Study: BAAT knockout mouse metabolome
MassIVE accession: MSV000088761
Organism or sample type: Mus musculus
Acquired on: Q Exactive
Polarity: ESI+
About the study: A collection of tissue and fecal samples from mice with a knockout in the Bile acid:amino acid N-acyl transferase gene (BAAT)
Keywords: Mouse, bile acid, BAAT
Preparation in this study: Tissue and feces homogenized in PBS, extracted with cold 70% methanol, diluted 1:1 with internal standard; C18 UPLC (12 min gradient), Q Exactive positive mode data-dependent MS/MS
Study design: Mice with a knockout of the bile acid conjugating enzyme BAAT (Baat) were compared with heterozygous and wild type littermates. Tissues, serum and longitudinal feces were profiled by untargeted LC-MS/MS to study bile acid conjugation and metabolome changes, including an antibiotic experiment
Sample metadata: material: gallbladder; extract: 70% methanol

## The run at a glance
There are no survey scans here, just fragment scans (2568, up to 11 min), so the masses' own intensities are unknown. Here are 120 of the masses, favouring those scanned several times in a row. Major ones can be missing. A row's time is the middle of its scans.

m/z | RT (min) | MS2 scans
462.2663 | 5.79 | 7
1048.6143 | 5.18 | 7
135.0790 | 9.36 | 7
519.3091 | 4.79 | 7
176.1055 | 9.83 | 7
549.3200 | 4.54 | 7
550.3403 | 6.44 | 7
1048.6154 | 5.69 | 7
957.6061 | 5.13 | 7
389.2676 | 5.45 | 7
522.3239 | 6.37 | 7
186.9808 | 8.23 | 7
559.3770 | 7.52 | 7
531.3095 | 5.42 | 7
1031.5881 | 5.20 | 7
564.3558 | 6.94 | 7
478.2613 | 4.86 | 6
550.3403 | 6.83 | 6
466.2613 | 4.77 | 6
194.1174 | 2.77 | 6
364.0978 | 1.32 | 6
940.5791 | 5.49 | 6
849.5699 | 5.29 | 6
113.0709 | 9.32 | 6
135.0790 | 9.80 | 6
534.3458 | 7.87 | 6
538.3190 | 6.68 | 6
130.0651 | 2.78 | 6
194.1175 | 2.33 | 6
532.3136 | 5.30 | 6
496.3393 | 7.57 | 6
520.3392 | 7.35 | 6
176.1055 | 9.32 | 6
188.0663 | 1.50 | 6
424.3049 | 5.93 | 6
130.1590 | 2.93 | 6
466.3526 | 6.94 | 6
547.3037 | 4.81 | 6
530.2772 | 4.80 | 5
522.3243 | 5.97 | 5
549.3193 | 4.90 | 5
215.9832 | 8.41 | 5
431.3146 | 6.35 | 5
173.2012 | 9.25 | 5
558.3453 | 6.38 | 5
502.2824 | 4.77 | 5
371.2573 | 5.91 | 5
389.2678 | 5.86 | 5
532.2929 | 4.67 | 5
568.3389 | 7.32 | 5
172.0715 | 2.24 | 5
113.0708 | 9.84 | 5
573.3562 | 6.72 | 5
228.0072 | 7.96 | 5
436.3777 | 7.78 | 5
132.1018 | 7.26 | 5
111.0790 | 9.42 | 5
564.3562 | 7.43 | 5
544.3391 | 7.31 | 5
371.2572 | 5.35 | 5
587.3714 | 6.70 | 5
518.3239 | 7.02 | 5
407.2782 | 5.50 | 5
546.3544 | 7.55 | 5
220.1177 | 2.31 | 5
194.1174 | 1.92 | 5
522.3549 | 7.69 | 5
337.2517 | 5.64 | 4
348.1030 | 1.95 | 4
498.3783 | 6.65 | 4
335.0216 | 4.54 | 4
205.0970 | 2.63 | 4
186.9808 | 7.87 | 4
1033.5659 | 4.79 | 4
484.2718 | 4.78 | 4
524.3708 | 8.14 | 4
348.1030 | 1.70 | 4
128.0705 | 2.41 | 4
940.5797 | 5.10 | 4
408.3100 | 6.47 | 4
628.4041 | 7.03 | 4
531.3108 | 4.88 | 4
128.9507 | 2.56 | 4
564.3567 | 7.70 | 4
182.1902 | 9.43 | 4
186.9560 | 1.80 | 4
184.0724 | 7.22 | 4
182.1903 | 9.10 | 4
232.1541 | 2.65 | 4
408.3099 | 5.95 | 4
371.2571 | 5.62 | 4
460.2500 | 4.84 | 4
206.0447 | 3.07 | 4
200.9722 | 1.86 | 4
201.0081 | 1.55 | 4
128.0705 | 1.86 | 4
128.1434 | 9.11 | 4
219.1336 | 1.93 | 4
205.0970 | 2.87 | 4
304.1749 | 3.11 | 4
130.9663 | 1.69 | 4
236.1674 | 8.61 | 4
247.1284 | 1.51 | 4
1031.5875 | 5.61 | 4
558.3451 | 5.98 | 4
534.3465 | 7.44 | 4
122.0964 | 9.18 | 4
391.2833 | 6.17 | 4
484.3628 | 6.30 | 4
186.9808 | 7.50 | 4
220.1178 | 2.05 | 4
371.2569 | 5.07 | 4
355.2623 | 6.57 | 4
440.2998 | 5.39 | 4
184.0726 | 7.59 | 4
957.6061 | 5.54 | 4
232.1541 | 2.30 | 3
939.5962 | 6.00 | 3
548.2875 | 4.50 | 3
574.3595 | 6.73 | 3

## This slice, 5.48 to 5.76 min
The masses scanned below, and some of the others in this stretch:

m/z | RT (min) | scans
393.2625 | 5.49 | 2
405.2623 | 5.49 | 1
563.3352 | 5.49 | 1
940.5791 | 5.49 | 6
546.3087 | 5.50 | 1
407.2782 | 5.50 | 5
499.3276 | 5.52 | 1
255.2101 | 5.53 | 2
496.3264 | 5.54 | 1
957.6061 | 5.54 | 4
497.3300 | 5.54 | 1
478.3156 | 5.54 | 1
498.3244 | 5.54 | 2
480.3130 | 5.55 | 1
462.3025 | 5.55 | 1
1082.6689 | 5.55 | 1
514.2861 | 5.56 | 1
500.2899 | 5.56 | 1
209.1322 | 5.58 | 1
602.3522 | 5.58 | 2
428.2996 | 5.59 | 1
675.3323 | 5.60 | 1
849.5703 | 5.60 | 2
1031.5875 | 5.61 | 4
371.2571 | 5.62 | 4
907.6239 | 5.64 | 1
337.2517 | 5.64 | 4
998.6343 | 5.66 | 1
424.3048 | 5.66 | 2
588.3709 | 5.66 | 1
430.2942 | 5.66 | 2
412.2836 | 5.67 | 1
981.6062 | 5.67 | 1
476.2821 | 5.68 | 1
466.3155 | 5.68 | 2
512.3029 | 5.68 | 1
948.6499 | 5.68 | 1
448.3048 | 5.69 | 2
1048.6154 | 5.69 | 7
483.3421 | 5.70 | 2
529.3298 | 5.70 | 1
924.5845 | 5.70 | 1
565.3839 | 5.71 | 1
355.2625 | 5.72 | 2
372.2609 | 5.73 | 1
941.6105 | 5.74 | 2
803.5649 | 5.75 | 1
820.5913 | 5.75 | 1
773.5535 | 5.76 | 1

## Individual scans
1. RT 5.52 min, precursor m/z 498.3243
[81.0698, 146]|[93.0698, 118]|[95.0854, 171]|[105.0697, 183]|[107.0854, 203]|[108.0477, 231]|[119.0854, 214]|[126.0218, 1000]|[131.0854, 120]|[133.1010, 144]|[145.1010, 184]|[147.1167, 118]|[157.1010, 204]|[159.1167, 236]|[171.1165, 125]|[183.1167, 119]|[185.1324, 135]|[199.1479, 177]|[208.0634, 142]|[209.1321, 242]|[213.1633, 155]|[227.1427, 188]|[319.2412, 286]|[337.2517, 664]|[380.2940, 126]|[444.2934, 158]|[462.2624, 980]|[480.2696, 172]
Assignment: Best ion formula, uncertain: C27H48NO5S+. (p = 0.55).
Chance of each structure for C27H47NO5S [M+H]+:
CC(CCC(=O)NCCS(=O)(=O)O)C1CCC2C3CC(C)C4CC(O)CCC4(C)C3CCC12C: 5%
CC1CCC2(C)C(C1)CC(O)C1C2CCC2(C)C(C(C)CCC(=O)NCCS(=O)(=O)O)CCC12: 4%
COC1CCC2(C)C(CCC3C2CCC2(C)C(C(C)CCC(=O)NCCS(=O)(=O)O)CCC32)C1 (in silico): 4%
CC1CC2CC(O)CCC2(C)C2CCC3(C)C(C(C)CCC(=O)NCCS(=O)(=O)O)CCC3C12 (in silico): 4%
CC(CCC(=O)NCCS(=O)(=O)O)C1CCC2C1(C)CCC1C3(C)CCCCC3CC(O)C12C: 4%
something else: 79%
Peak assignments:
81.0698 = C6H9+
93.0698 = C7H9+
95.0854 = C7H11+
105.0697 = C8H9+
107.0854 = C8H11+
108.0477 = C3H10NOS+
119.0854 = C9H11+
126.0218 = C2H8NO3S+
131.0854 = C10H11+
145.1010 = C11H13+
147.1167 = C11H15+
157.1010 = C12H13+
159.1167 = C12H15+
171.1165 = C13H15+
183.1167 = C14H15+
185.1324 = C14H17+
199.1479 = C15H19+
208.0634 = C7H14NO4S+
209.1321 = C16H17+
213.1633 = C16H21+
227.1427 = C16H19O+
319.2412 = C24H31+
337.2517 = C24H33O+
380.2940 = C26H38NO+
444.2934 = C27H42NO2S+ loss of 3 H2O

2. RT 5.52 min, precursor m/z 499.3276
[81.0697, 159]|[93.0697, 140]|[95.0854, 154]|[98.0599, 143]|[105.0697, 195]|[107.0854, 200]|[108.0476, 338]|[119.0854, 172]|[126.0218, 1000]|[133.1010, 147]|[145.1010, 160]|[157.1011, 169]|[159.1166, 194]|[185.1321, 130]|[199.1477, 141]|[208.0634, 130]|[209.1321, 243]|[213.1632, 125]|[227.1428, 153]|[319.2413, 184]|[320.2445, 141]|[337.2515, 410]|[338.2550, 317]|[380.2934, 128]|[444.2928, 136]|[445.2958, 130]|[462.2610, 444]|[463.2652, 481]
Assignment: Likely formula C27H47NO5S ([M+H]+, ion C27H48NO5S+). The selected precursor is its M+1 isotope peak. (p = 0.86)

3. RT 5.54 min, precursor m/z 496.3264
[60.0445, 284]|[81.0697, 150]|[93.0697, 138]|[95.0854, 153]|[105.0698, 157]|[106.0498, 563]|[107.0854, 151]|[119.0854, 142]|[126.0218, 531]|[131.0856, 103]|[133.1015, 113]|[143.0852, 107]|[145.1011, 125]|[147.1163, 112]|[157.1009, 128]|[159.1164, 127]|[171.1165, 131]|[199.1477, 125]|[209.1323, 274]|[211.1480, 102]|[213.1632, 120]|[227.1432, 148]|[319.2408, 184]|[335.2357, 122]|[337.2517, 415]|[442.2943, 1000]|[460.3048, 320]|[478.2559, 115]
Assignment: Ser-CA, CC(CCC(=O)NC(CO)C(=O)O)C1CCC2C3C(O)CC4CC(O)CCC4(C)C3CC(O)C12C or a close isomer (C27H45NO7, [M+H]+). (p = 0.94).
Peak assignments:
60.0445 = C2H6NO+
81.0697 = C6H9+
93.0697 = C7H9+
95.0854 = C7H11+
105.0698 = C8H9+
106.0498 = C3H8NO3+
107.0854 = C8H11+
119.0854 = C9H11+
131.0856 = C10H11+
143.0852 = C11H11+
145.1011 = C11H13+
147.1163 = C11H15+
157.1009 = C12H13+
159.1164 = C12H15+
171.1165 = C13H15+
199.1477 = C15H19+
209.1323 = C16H17+
211.1480 = C16H19+
213.1632 = C16H21+
227.1432 = C16H19O+
319.2408 = C24H31+
335.2357 = C24H31O+
337.2517 = C24H33O+
442.2943 = C27H40NO4+ loss of 3 H2O
460.3048 = C27H42NO5+ loss of 2 H2O

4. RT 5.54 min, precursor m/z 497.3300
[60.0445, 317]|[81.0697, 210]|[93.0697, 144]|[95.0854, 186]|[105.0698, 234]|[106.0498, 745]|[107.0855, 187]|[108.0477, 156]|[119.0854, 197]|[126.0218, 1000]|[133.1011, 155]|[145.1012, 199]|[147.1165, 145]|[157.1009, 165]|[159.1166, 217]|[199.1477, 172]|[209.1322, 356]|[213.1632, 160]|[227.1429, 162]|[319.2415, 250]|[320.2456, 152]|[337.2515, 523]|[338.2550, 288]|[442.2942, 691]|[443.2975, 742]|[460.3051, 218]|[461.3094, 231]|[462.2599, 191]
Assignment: Composition C27H46NO7+; not identified further. The selected precursor is its M+1 isotope peak. (p = 0.95)

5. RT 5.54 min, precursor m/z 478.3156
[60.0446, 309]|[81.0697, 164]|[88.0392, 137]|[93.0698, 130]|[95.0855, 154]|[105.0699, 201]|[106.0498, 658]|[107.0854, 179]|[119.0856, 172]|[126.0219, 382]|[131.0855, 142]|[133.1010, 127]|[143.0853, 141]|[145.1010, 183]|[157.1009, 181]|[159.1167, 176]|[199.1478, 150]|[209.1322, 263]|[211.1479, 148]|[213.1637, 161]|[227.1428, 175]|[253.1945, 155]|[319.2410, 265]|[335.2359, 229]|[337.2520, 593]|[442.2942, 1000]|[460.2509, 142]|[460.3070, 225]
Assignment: Elutes with scan 3, and together they fit one molecule, C27H45NO7, as [M+H]+ there and [M+H-H2O]+ here. The ion is then C27H44NO6+.
Peak assignments:
60.0446 = C2H6NO+
81.0697 = C6H9+
88.0392 = C3H6NO2+
93.0698 = C7H9+
95.0855 = C7H11+
105.0699 = C8H9+
106.0498 = C3H8NO3+
107.0854 = C8H11+
119.0856 = C9H11+
131.0855 = C10H11+
143.0853 = C11H11+
145.1010 = C11H13+
157.1009 = C12H13+
159.1167 = C12H15+
199.1478 = C15H19+
209.1322 = C16H17+
211.1479 = C16H19+
213.1637 = C16H21+
227.1428 = C16H19O+
253.1945 = C19H25+
319.2410 = C24H31+
335.2359 = C24H31O+
337.2520 = C24H33O+
442.2942 = C27H40NO4+ loss of 2 H2O
460.3070 = C27H42NO5+ loss of H2O

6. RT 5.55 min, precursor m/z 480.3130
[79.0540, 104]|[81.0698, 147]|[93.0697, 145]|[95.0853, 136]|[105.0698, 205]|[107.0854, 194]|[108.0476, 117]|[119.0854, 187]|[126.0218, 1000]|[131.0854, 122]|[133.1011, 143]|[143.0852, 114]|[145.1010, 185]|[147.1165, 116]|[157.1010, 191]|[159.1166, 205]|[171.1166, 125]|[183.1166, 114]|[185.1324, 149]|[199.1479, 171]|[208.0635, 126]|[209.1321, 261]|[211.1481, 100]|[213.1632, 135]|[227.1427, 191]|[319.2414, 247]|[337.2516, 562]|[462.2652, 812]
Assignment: Likely formula C27H45NO4S ([M+H]+, ion C27H46NO4S+). This scan alone may not settle the call. (p = 0.91).
Chance of each structure for C27H45NO4S [M+H]+:
CSCCNC(=O)CCC(C)C1CCC2C3C(O)CC4CC(O)CCC4(C)C3CC(=O)C12C (in silico): 10%
something else: 90%
Peak assignments:
79.0540 = C6H7+
81.0698 = C6H9+
93.0697 = C7H9+
95.0853 = C7H11+
105.0698 = C8H9+
107.0854 = C8H11+
108.0476 = C3H10NOS+
119.0854 = C9H11+
126.0218 = C2H8NO3S+
131.0854 = C10H11+
143.0852 = C11H11+
145.1010 = C11H13+
147.1165 = C11H15+
157.1010 = C12H13+
159.1166 = C12H15+
171.1166 = C13H15+
183.1166 = C14H15+
185.1324 = C14H17+
199.1479 = C15H19+
208.0635 = C7H14NO4S+
209.1321 = C16H17+
211.1481 = C16H19+
213.1632 = C16H21+
227.1427 = C16H19O+
319.2414 = C24H31+
337.2516 = C24H33O+

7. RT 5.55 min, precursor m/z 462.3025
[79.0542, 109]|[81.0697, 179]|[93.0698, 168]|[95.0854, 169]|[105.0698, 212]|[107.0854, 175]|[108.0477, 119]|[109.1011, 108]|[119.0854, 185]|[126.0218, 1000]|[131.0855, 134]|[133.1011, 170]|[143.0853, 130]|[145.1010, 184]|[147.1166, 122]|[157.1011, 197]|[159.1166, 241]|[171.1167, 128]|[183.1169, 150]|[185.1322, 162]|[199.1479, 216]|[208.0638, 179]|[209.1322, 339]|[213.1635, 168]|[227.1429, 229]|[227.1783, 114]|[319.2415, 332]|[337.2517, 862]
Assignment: Comes out with scan 6, and the two masses fit one molecule, C27H45NO4S, as [M+H]+ there and [M+H-H2O]+ here. Going by this scan only: Ranked ion formulas (unconfirmed): C27H44NO3S+, score 0.86. Top candidate: [M+H]+ of C27H43NO3S. Under C27H44NO3S+: fragments: 337.2517 C24H33O+, 319.2415 C24H31+, 227.1783 C17H23+, 227.1429 C16H19O+, 213.1635 C16H21+, 209.1322 C16H17+, 199.1479 C15H19+, 185.1322 C14H17+, 183.1169 C14H15+, 171.1167 C13H15+, 159.1166 C12H15+, 157.1011 C12H13+, 147.1166 C11H15+, 145.1010 C11H13+, 143.0853 C11H11+, 131.0855 C10H11+, 126.0218 C2H8NO3S+, 119.0854 C9H11+, 109.1011 C8H13+, 108.0477 C3H10NOS+, 107.0854 C8H11+, 105.0698 C8H9+, 95.0854 C7H11+, 93.0698 C7H9+, 81.0697 C6H9+, 79.0542 C6H7+.

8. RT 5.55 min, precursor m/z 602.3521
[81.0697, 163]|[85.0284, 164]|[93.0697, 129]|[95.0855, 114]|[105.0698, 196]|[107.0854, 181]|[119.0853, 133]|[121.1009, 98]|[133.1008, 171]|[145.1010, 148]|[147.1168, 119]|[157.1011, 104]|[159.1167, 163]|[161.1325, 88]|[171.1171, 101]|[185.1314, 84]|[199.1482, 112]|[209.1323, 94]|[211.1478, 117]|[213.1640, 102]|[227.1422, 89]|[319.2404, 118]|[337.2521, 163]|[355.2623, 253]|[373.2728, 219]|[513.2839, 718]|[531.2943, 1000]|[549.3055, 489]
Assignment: [M+NH4]+ of C30H48O11; a weak lead is choloyl-24-O-(beta-glucuronate), CC(CCC(=O)OC1OC(C(=O)O)C(O)C(O)C1O)C1CCC2C3C(O)CC4CC(O)CCC4(C)C3CC(O)C12C or something close to it. (p = 0.52).
Chance of each structure for C30H48O11 [M+NH4]+:
choloyl-24-O-(beta-glucuronate), CC(CCC(=O)OC1OC(C(=O)O)C(O)C(O)C1O)C1CCC2C3C(O)CC4CC(O)CCC4(C)C3CC(O)C12C: 16%
Cholic acid glucuronide, CC(CCC(=O)O)C1CCC2C3C(O)CC4CC(OC5OC(C(=O)O)C(O)C(O)C5O)CCC4(C)C3CC(O)C12C: 5%
something else: 79%
Peak assignments:
81.0697 = C6H9+
85.0284 = C4H5O2+
93.0697 = C7H9+
95.0855 = C7H11+
105.0698 = C8H9+
107.0854 = C8H11+
119.0853 = C9H11+
121.1009 = C9H13+
145.1010 = C11H13+
147.1168 = C11H15+
157.1011 = C12H13+
159.1167 = C12H15+
161.1325 = C12H17+
171.1171 = C13H15+
185.1314 = C14H17+
199.1482 = C15H19+
209.1323 = C16H17+
211.1478 = C16H19+
213.1640 = C16H21+
227.1422 = C16H19O+
319.2404 = C24H31+
373.2728 = C24H37O3+
513.2839 = C30H41O7+
531.2943 = C30H43O8+
549.3055 = C30H45O9+ loss of 2 H2O + NH3

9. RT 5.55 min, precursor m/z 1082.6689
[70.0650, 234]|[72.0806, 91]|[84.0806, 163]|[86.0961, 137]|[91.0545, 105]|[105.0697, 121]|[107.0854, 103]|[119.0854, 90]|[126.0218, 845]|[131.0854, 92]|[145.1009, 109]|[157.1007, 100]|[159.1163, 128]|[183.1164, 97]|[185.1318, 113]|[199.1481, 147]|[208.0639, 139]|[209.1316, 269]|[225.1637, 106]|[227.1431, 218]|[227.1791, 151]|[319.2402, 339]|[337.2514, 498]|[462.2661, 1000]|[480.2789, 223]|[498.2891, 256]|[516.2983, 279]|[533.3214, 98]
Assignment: By mass alone: 159.1163 C12H15+, 157.1007 C12H13+, 145.1009 C11H13+, 131.0854 C10H11+, 119.0854 C9H11+, 107.0854 C8H11+, 105.0697 C8H9+, 91.0545 C7H7+, 86.0961 C5H12N+, 84.0806 C5H10N+, 72.0806 C4H10N+, 70.0650 C4H8N+. Commonly read as 84.0806 (lysine or pipecolate immonium), 70.0650 (proline immonium), though other structures fit.

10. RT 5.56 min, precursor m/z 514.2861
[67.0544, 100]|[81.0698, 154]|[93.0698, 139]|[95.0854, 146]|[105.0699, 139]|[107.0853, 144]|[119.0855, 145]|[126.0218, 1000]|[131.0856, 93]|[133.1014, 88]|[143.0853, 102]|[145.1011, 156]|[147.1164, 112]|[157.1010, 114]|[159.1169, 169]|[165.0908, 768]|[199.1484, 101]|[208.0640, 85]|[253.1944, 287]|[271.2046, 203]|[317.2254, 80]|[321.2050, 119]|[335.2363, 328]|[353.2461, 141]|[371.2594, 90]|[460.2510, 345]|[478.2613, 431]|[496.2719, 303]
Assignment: By mass alone: 159.1169 C12H15+, 157.1010 C12H13+, 147.1164 C11H15+, 145.1011 C11H13+, 143.0853 C11H11+, 131.0856 C10H11+, 119.0855 C9H11+, 107.0853 C8H11+, 105.0699 C8H9+, 95.0854 C7H11+, 93.0698 C7H9+, 81.0698 C6H9+, 67.0544 C5H7+.

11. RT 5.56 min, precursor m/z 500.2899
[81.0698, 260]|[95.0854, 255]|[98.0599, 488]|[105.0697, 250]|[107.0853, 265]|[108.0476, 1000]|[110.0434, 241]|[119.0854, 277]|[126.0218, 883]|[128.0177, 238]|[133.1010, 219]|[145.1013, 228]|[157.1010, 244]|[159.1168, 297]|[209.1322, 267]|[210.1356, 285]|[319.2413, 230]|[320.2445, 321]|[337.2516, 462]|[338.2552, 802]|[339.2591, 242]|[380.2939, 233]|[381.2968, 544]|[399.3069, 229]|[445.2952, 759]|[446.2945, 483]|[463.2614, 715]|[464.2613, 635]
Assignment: By mass alone: 159.1168 C12H15+, 157.1010 C12H13+, 145.1013 C11H13+, 119.0854 C9H11+, 107.0853 C8H11+, 105.0697 C8H9+, 98.0599 C5H8NO+, 95.0854 C7H11+, 81.0698 C6H9+.

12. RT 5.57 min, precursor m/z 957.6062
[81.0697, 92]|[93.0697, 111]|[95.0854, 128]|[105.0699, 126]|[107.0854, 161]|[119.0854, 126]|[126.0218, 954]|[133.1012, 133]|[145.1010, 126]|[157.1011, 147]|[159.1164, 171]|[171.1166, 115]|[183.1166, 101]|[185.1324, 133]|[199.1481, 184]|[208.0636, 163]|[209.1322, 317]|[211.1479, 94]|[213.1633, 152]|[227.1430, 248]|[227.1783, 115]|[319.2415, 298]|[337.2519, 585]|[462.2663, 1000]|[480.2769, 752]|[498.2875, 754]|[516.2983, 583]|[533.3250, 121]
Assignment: By mass alone: 171.1166 C13H15+, 159.1164 C12H15+, 157.1011 C12H13+, 145.1010 C11H13+, 119.0854 C9H11+, 107.0854 C8H11+, 105.0699 C8H9+, 95.0854 C7H11+, 93.0697 C7H9+, 81.0697 C6H9+.

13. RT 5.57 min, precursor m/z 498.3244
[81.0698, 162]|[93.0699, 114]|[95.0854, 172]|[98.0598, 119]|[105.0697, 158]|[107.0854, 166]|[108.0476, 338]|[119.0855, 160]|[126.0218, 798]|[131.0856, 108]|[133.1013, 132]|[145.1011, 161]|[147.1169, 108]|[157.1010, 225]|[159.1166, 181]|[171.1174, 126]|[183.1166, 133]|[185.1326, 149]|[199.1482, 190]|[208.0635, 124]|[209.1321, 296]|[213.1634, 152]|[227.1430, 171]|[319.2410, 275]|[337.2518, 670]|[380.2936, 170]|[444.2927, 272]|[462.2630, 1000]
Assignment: Best ion formula, uncertain: C27H48NO5S+. (p = 0.89).
Peak assignments:
81.0698 = C6H9+
93.0699 = C7H9+
95.0854 = C7H11+
98.0598 = C5H8NO+
105.0697 = C8H9+
107.0854 = C8H11+
108.0476 = C3H10NOS+
119.0855 = C9H11+
126.0218 = C2H8NO3S+
131.0856 = C10H11+
145.1011 = C11H13+
147.1169 = C11H15+
157.1010 = C12H13+
159.1166 = C12H15+
171.1174 = C13H15+
183.1166 = C14H15+
185.1326 = C14H17+
199.1482 = C15H19+
208.0635 = C7H14NO4S+
209.1321 = C16H17+
213.1634 = C16H21+
227.1430 = C16H19O+
319.2410 = C24H31+
337.2518 = C24H33O+
380.2936 = C26H38NO+
444.2927 = C27H42NO2S+ loss of 3 H2O

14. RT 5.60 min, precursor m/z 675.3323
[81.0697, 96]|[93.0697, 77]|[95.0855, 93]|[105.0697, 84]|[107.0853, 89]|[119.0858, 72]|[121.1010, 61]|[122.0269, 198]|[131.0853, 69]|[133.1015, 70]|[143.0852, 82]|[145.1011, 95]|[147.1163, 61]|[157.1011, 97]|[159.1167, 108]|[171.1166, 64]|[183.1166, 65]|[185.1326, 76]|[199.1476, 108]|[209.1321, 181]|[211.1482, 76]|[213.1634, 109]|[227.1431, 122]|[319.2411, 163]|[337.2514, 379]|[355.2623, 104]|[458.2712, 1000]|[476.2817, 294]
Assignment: By mass alone: 171.1166 C13H15+, 159.1167 C12H15+, 157.1011 C12H13+, 147.1163 C11H15+, 145.1011 C11H13+, 143.0852 C11H11+, 131.0853 C10H11+, 121.1010 C9H13+, 119.0858 C9H11+, 107.0853 C8H11+, 105.0697 C8H9+, 95.0855 C7H11+, 93.0697 C7H9+, 81.0697 C6H9+.

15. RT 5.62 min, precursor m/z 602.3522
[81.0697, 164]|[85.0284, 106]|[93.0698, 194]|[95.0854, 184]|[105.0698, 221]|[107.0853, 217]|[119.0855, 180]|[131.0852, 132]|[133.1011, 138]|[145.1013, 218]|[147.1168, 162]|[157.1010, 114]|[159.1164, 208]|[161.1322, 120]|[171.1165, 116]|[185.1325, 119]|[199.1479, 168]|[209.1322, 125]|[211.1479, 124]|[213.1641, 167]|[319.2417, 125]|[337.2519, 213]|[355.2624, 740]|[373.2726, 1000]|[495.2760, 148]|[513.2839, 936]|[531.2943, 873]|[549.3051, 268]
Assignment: [M+NH4]+ of C30H48O11; a weak lead is choloyl-24-O-(beta-glucuronate), CC(CCC(=O)OC1OC(C(=O)O)C(O)C(O)C1O)C1CCC2C3C(O)CC4CC(O)CCC4(C)C3CC(O)C12C or something close to it. (p = 0.52). Class: Steroids and steroid derivatives.
Chance of each structure for C30H48O11 [M+NH4]+:
choloyl-24-O-(beta-glucuronate), CC(CCC(=O)OC1OC(C(=O)O)C(O)C(O)C1O)C1CCC2C3C(O)CC4CC(O)CCC4(C)C3CC(O)C12C: 16%
Cholic acid glucuronide, CC(CCC(=O)O)C1CCC2C3C(O)CC4CC(OC5OC(C(=O)O)C(O)C(O)C5O)CCC4(C)C3CC(O)C12C: 5%
something else: 79%
Peak assignments:
81.0697 = C6H9+
85.0284 = C4H5O2+
93.0698 = C7H9+
95.0854 = C7H11+
105.0698 = C8H9+
107.0853 = C8H11+
119.0855 = C9H11+
131.0852 = C10H11+
145.1013 = C11H13+
147.1168 = C11H15+
157.1010 = C12H13+
159.1164 = C12H15+
161.1322 = C12H17+
171.1165 = C13H15+
185.1325 = C14H17+
199.1479 = C15H19+
209.1322 = C16H17+
211.1479 = C16H19+
213.1641 = C16H21+
319.2417 = C24H31+
373.2726 = C24H37O3+
513.2839 = C30H41O7+
531.2943 = C30H43O8+
549.3051 = C30H45O9+ loss of 2 H2O + NH3

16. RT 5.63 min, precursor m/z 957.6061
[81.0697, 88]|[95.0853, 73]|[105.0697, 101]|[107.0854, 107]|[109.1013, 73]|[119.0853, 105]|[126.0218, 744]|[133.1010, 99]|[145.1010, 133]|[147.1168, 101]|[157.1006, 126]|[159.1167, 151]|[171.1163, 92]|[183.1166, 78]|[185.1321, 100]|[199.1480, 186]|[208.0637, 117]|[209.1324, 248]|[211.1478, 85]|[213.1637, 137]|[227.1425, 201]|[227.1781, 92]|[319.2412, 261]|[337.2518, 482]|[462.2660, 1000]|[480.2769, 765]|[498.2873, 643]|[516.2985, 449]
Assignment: By mass alone: 171.1163 C13H15+, 159.1167 C12H15+, 157.1006 C12H13+, 147.1168 C11H15+, 145.1010 C11H13+, 119.0853 C9H11+, 109.1013 C8H13+, 107.0854 C8H11+, 105.0697 C8H9+, 95.0853 C7H11+, 81.0697 C6H9+.

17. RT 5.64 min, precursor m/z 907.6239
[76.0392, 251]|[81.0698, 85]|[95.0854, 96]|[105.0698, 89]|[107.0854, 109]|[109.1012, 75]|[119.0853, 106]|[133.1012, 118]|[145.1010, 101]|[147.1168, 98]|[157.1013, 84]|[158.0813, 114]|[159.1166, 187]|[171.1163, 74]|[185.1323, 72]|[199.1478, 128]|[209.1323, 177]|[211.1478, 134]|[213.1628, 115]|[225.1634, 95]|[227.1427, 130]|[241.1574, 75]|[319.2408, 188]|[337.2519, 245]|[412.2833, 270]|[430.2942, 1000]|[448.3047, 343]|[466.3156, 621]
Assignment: Best ion formula, uncertain: C50H87N2O12+. Another ion of the same compound would help confirm this. (p = 0.71).
Peak assignments:
76.0392 = C2H6NO2+
81.0698 = C6H9+
95.0854 = C7H11+
105.0698 = C8H9+
107.0854 = C8H11+
109.1012 = C8H13+
119.0853 = C9H11+
145.1010 = C11H13+
147.1168 = C11H15+
157.1013 = C12H13+
158.0813 = C7H12NO3+
159.1166 = C12H15+
171.1163 = C13H15+
185.1323 = C14H17+
199.1478 = C15H19+
209.1323 = C16H17+
211.1478 = C16H19+
213.1628 = C16H21+
225.1634 = C17H21+
227.1427 = C16H19O+
241.1574 = C17H21O+
319.2408 = C24H31+
337.2519 = C24H33O+
412.2833 = C26H38NO3+
430.2942 = C26H40NO4+
448.3047 = C26H42NO5+
466.3156 = C26H44NO6+

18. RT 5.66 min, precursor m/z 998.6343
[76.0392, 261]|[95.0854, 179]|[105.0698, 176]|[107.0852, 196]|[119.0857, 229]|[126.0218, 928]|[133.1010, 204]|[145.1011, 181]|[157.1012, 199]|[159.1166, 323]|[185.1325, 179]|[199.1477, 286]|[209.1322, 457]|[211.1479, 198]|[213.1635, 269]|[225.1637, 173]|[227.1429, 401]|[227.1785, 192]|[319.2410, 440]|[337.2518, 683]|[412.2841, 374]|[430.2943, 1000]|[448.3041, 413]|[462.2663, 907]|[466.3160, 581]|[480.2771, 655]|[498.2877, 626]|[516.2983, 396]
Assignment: By mass alone: 159.1166 C12H15+, 157.1012 C12H13+, 145.1011 C11H13+, 119.0857 C9H11+, 107.0852 C8H11+, 105.0698 C8H9+, 95.0854 C7H11+, 76.0392 C2H6NO2+.

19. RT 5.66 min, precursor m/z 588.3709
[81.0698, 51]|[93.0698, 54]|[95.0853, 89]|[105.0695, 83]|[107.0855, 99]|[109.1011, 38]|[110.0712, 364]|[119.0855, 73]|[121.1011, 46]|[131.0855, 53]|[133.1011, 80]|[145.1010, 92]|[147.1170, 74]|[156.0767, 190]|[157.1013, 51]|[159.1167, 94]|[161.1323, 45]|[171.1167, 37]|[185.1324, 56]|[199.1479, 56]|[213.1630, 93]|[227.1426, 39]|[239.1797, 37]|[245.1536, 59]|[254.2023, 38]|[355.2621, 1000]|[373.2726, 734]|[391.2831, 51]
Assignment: Composition C30H54NO10+; not identified further. Much of the strong signal is not assigned to this ion.

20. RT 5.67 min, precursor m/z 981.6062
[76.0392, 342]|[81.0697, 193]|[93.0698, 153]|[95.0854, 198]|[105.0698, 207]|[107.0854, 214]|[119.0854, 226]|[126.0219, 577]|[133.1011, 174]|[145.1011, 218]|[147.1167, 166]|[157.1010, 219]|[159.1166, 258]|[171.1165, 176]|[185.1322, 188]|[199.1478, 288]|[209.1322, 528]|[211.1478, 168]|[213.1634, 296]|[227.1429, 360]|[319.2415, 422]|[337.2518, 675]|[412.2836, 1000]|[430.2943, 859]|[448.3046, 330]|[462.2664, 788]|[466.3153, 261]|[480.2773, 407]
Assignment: Best ion formula, uncertain: C54H90N2NaO8S2+. Another ion of the same compound would help confirm this. (p = 0.72).
Peak assignments:
76.0392 = C2H6NO2+
81.0697 = C6H9+
93.0698 = C7H9+
95.0854 = C7H11+
105.0698 = C8H9+
107.0854 = C8H11+
119.0854 = C9H11+
126.0219 = C2H8NO3S+
145.1011 = C11H13+
147.1167 = C11H15+
157.1010 = C12H13+
159.1166 = C12H15+
171.1165 = C13H15+
185.1322 = C14H17+
199.1478 = C15H19+
211.1478 = C16H19+
213.1634 = C16H21+
480.2773 = C26H42NO5S+

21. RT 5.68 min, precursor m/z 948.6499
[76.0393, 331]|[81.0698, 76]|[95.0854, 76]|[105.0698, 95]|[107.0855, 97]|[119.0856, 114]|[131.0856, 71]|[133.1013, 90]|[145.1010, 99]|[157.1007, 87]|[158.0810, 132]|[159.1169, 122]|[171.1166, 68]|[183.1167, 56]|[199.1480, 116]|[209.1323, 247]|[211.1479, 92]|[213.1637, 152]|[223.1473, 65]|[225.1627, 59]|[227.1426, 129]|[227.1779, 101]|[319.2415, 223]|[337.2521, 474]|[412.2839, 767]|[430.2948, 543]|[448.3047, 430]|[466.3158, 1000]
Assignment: Likely glycocholic acid, CC(CCC(=O)NCC(=O)O)C1CCC2C3C(O)CC4CC(O)CCC4(C)C3CC(O)C12C (C26H43NO6, [2M+NH4]+). Another ion of the same compound would help confirm this. (p = 0.71).
Peak assignments:
76.0393 = C2H6NO2+
81.0698 = C6H9+
95.0854 = C7H11+
105.0698 = C8H9+
107.0855 = C8H11+
119.0856 = C9H11+
131.0856 = C10H11+
145.1010 = C11H13+
157.1007 = C12H13+
158.0810 = C7H12NO3+
159.1169 = C12H15+
171.1166 = C13H15+
183.1167 = C14H15+
199.1480 = C15H19+
209.1323 = C16H17+
211.1479 = C16H19+
213.1637 = C16H21+
223.1473 = C17H19+
225.1627 = C17H21+
227.1426 = C16H19O+
319.2415 = C24H31+
337.2521 = C24H33O+
412.2839 = C26H38NO3+
430.2948 = C26H40NO4+
448.3047 = C26H42NO5+
466.3158 = C26H44NO6+

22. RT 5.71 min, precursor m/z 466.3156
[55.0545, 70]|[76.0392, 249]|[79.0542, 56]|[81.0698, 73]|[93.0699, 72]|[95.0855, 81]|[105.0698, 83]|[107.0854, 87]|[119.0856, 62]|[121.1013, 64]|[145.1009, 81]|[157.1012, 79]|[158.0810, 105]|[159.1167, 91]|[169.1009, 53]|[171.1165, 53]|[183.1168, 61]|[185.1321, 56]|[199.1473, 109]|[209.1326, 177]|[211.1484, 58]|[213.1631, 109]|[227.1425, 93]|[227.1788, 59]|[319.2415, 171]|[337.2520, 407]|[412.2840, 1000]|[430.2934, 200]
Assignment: Comes out with scan 21, and together they fit one molecule, C26H43NO6, as [2M+NH4]+ there and [M+H]+ here. C26H43NO6, seen as [M+H]+. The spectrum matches glycocholic acid, CC12CCC(O)CC1CC(O)C1C2CC(O)C2(C)C(C(C)CCC(=O)NCC(=O)O)CCC12 (MSI level 2).
Peak assignments:
76.0392 = C2H6NO2+
79.0542 = C6H7+
81.0698 = C6H9+
93.0699 = C7H9+
95.0855 = C7H11+
105.0698 = C8H9+
107.0854 = C8H11+
119.0856 = C9H11+
121.1013 = C9H13+
145.1009 = C11H13+
157.1012 = C12H13+
158.0810 = C7H12NO3+
159.1167 = C12H15+
169.1009 = C13H13+
171.1165 = C13H15+
183.1168 = C14H15+
185.1321 = C14H17+
199.1473 = C15H19+
209.1326 = C16H17+
211.1484 = C16H19+
213.1631 = C16H21+
227.1425 = C16H19O+
227.1788 = C17H23+
319.2415 = C24H31+
337.2520 = C24H33O+
412.2840 = C26H38NO3+ loss of 3 H2O
430.2934 = C26H40NO4+ loss of 2 H2O

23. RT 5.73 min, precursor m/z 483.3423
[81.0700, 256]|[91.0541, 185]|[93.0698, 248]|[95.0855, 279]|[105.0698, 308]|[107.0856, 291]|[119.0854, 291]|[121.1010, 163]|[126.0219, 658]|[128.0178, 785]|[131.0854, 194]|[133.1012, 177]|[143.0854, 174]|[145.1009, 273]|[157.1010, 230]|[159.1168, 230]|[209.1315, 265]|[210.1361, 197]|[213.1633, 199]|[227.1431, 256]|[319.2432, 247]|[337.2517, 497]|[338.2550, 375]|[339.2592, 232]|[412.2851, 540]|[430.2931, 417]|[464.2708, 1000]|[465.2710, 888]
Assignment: Elutes with scan 21, and together they fit one molecule, C26H43NO6, as [2M+NH4]+ there and [M+NH4]+ here. That would make the ion C26H47N2O6+.
Peak assignments:
81.0700 = C6H9+
91.0541 = C7H7+
93.0698 = C7H9+
95.0855 = C7H11+
105.0698 = C8H9+
107.0856 = C8H11+
119.0854 = C9H11+
121.1010 = C9H13+
131.0854 = C10H11+
143.0854 = C11H11+
145.1009 = C11H13+
157.1010 = C12H13+
159.1168 = C12H15+
209.1315 = C16H17+
210.1361 = C11H18N2O2+•
213.1633 = C16H21+
227.1431 = C16H19O+
337.2517 = C24H33O+
338.2550 = C19H34N2O3+•
412.2851 = C26H38NO3+
430.2931 = C26H40NO4+ loss of 2 H2O + NH3

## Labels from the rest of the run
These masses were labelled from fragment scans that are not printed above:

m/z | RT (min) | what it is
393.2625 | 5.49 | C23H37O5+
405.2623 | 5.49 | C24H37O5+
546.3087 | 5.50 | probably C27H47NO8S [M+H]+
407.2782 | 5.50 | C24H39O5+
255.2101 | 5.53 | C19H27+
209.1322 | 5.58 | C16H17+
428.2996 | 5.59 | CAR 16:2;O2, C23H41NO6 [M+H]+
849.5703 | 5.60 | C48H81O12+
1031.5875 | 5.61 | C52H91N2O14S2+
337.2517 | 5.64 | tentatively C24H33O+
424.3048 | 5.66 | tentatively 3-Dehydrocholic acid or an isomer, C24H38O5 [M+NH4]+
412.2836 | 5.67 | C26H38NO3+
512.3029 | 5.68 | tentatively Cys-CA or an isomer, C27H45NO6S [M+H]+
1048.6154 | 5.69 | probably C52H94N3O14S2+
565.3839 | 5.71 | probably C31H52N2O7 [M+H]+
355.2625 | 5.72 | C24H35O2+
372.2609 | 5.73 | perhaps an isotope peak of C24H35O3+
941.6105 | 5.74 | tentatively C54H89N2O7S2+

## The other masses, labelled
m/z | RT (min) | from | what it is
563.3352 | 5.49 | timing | probably [M+NH4]+ of the molecule that gives 546.3087 (C27H47NO8S)
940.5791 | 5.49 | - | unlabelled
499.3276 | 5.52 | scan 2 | perhaps an isotope peak of C27H48NO5S+
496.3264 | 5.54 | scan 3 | Ser-CA or an isomer, C27H45NO7 [M+H]+
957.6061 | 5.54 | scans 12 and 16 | unlabelled
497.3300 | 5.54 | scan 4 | perhaps an isotope peak of C27H46NO7+
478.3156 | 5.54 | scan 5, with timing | probably [M+H-H2O]+ of the molecule that gives 496.3264 (Ser-CA or an isomer)
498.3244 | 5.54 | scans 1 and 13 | tentatively C27H48NO5S+
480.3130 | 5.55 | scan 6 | probably C27H45NO4S [M+H]+
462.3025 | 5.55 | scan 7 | unlabelled
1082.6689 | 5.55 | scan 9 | unlabelled
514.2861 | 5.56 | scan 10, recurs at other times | unlabelled (perhaps background, or a peak's tail)
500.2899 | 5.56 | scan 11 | unlabelled
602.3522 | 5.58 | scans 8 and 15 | tentatively choloyl-24-O-(beta-glucuronate) or an isomer, C30H48O11 [M+NH4]+
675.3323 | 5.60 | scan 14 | unlabelled
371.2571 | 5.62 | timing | probably [M+H-2H2O]+ of the molecule that gives 424.3048 (tentatively 3-Dehydrocholic acid or an isomer)
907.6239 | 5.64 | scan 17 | tentatively C50H87N2O12+
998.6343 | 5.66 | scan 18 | unlabelled
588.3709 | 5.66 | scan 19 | probably C30H54NO10+ (the spectrum may be mixed)
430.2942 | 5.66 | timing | probably [M+H-2H2O]+ of the molecule that gives 466.3155 (putatively glycocholic acid)
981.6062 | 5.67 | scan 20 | tentatively C54H90N2NaO8S2+
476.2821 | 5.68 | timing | probably [M+H-2H2O]+ of the molecule that gives 512.3029 (tentatively Cys-CA or an isomer)
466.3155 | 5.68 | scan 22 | putatively glycocholic acid, C26H43NO6 [M+H]+
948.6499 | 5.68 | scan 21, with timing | probably [2M+NH4]+ of the molecule that gives 466.3155 (putatively glycocholic acid)
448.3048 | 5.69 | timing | probably [M+H-H2O]+ of the molecule that gives 466.3155 (putatively glycocholic acid)
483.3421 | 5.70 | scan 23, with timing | probably [M+NH4]+ of the molecule that gives 466.3155 (putatively glycocholic acid)
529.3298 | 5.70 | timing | probably [M+NH4]+ of the molecule that gives 512.3029 (tentatively Cys-CA or an isomer)
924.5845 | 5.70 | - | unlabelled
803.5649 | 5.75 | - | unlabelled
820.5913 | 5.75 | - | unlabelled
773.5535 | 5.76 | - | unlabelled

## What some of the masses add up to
- At 5.50 min, 2 masses probably come from one molecule, C27H47NO8S: 546.3087 [M+H]+ and 563.3352 [M+NH4]+.
- At 5.54 min, 2 masses probably come from one molecule, Ser-CA or an isomer (C27H45NO7): 496.3264 [M+H]+ and 478.3156 [M+H-H2O]+.
- At 5.66 min, 2 masses probably come from one molecule, tentatively 3-Dehydrocholic acid or an isomer (C24H38O5): 424.3048 [M+NH4]+ and 371.2571 [M+H-2H2O]+.
- At 5.68 min, 5 masses probably come from one molecule, putatively glycocholic acid (C26H43NO6): 466.3155 [M+H]+, 483.3421 [M+NH4]+, 448.3048 [M+H-H2O]+, 430.2942 [M+H-2H2O]+ and 948.6499 [2M+NH4]+.
- At 5.68 min, 3 masses probably come from one molecule, tentatively Cys-CA or an isomer (C27H45NO6S): 512.3029 [M+H]+, 529.3298 [M+NH4]+ and 476.2821 [M+H-2H2O]+.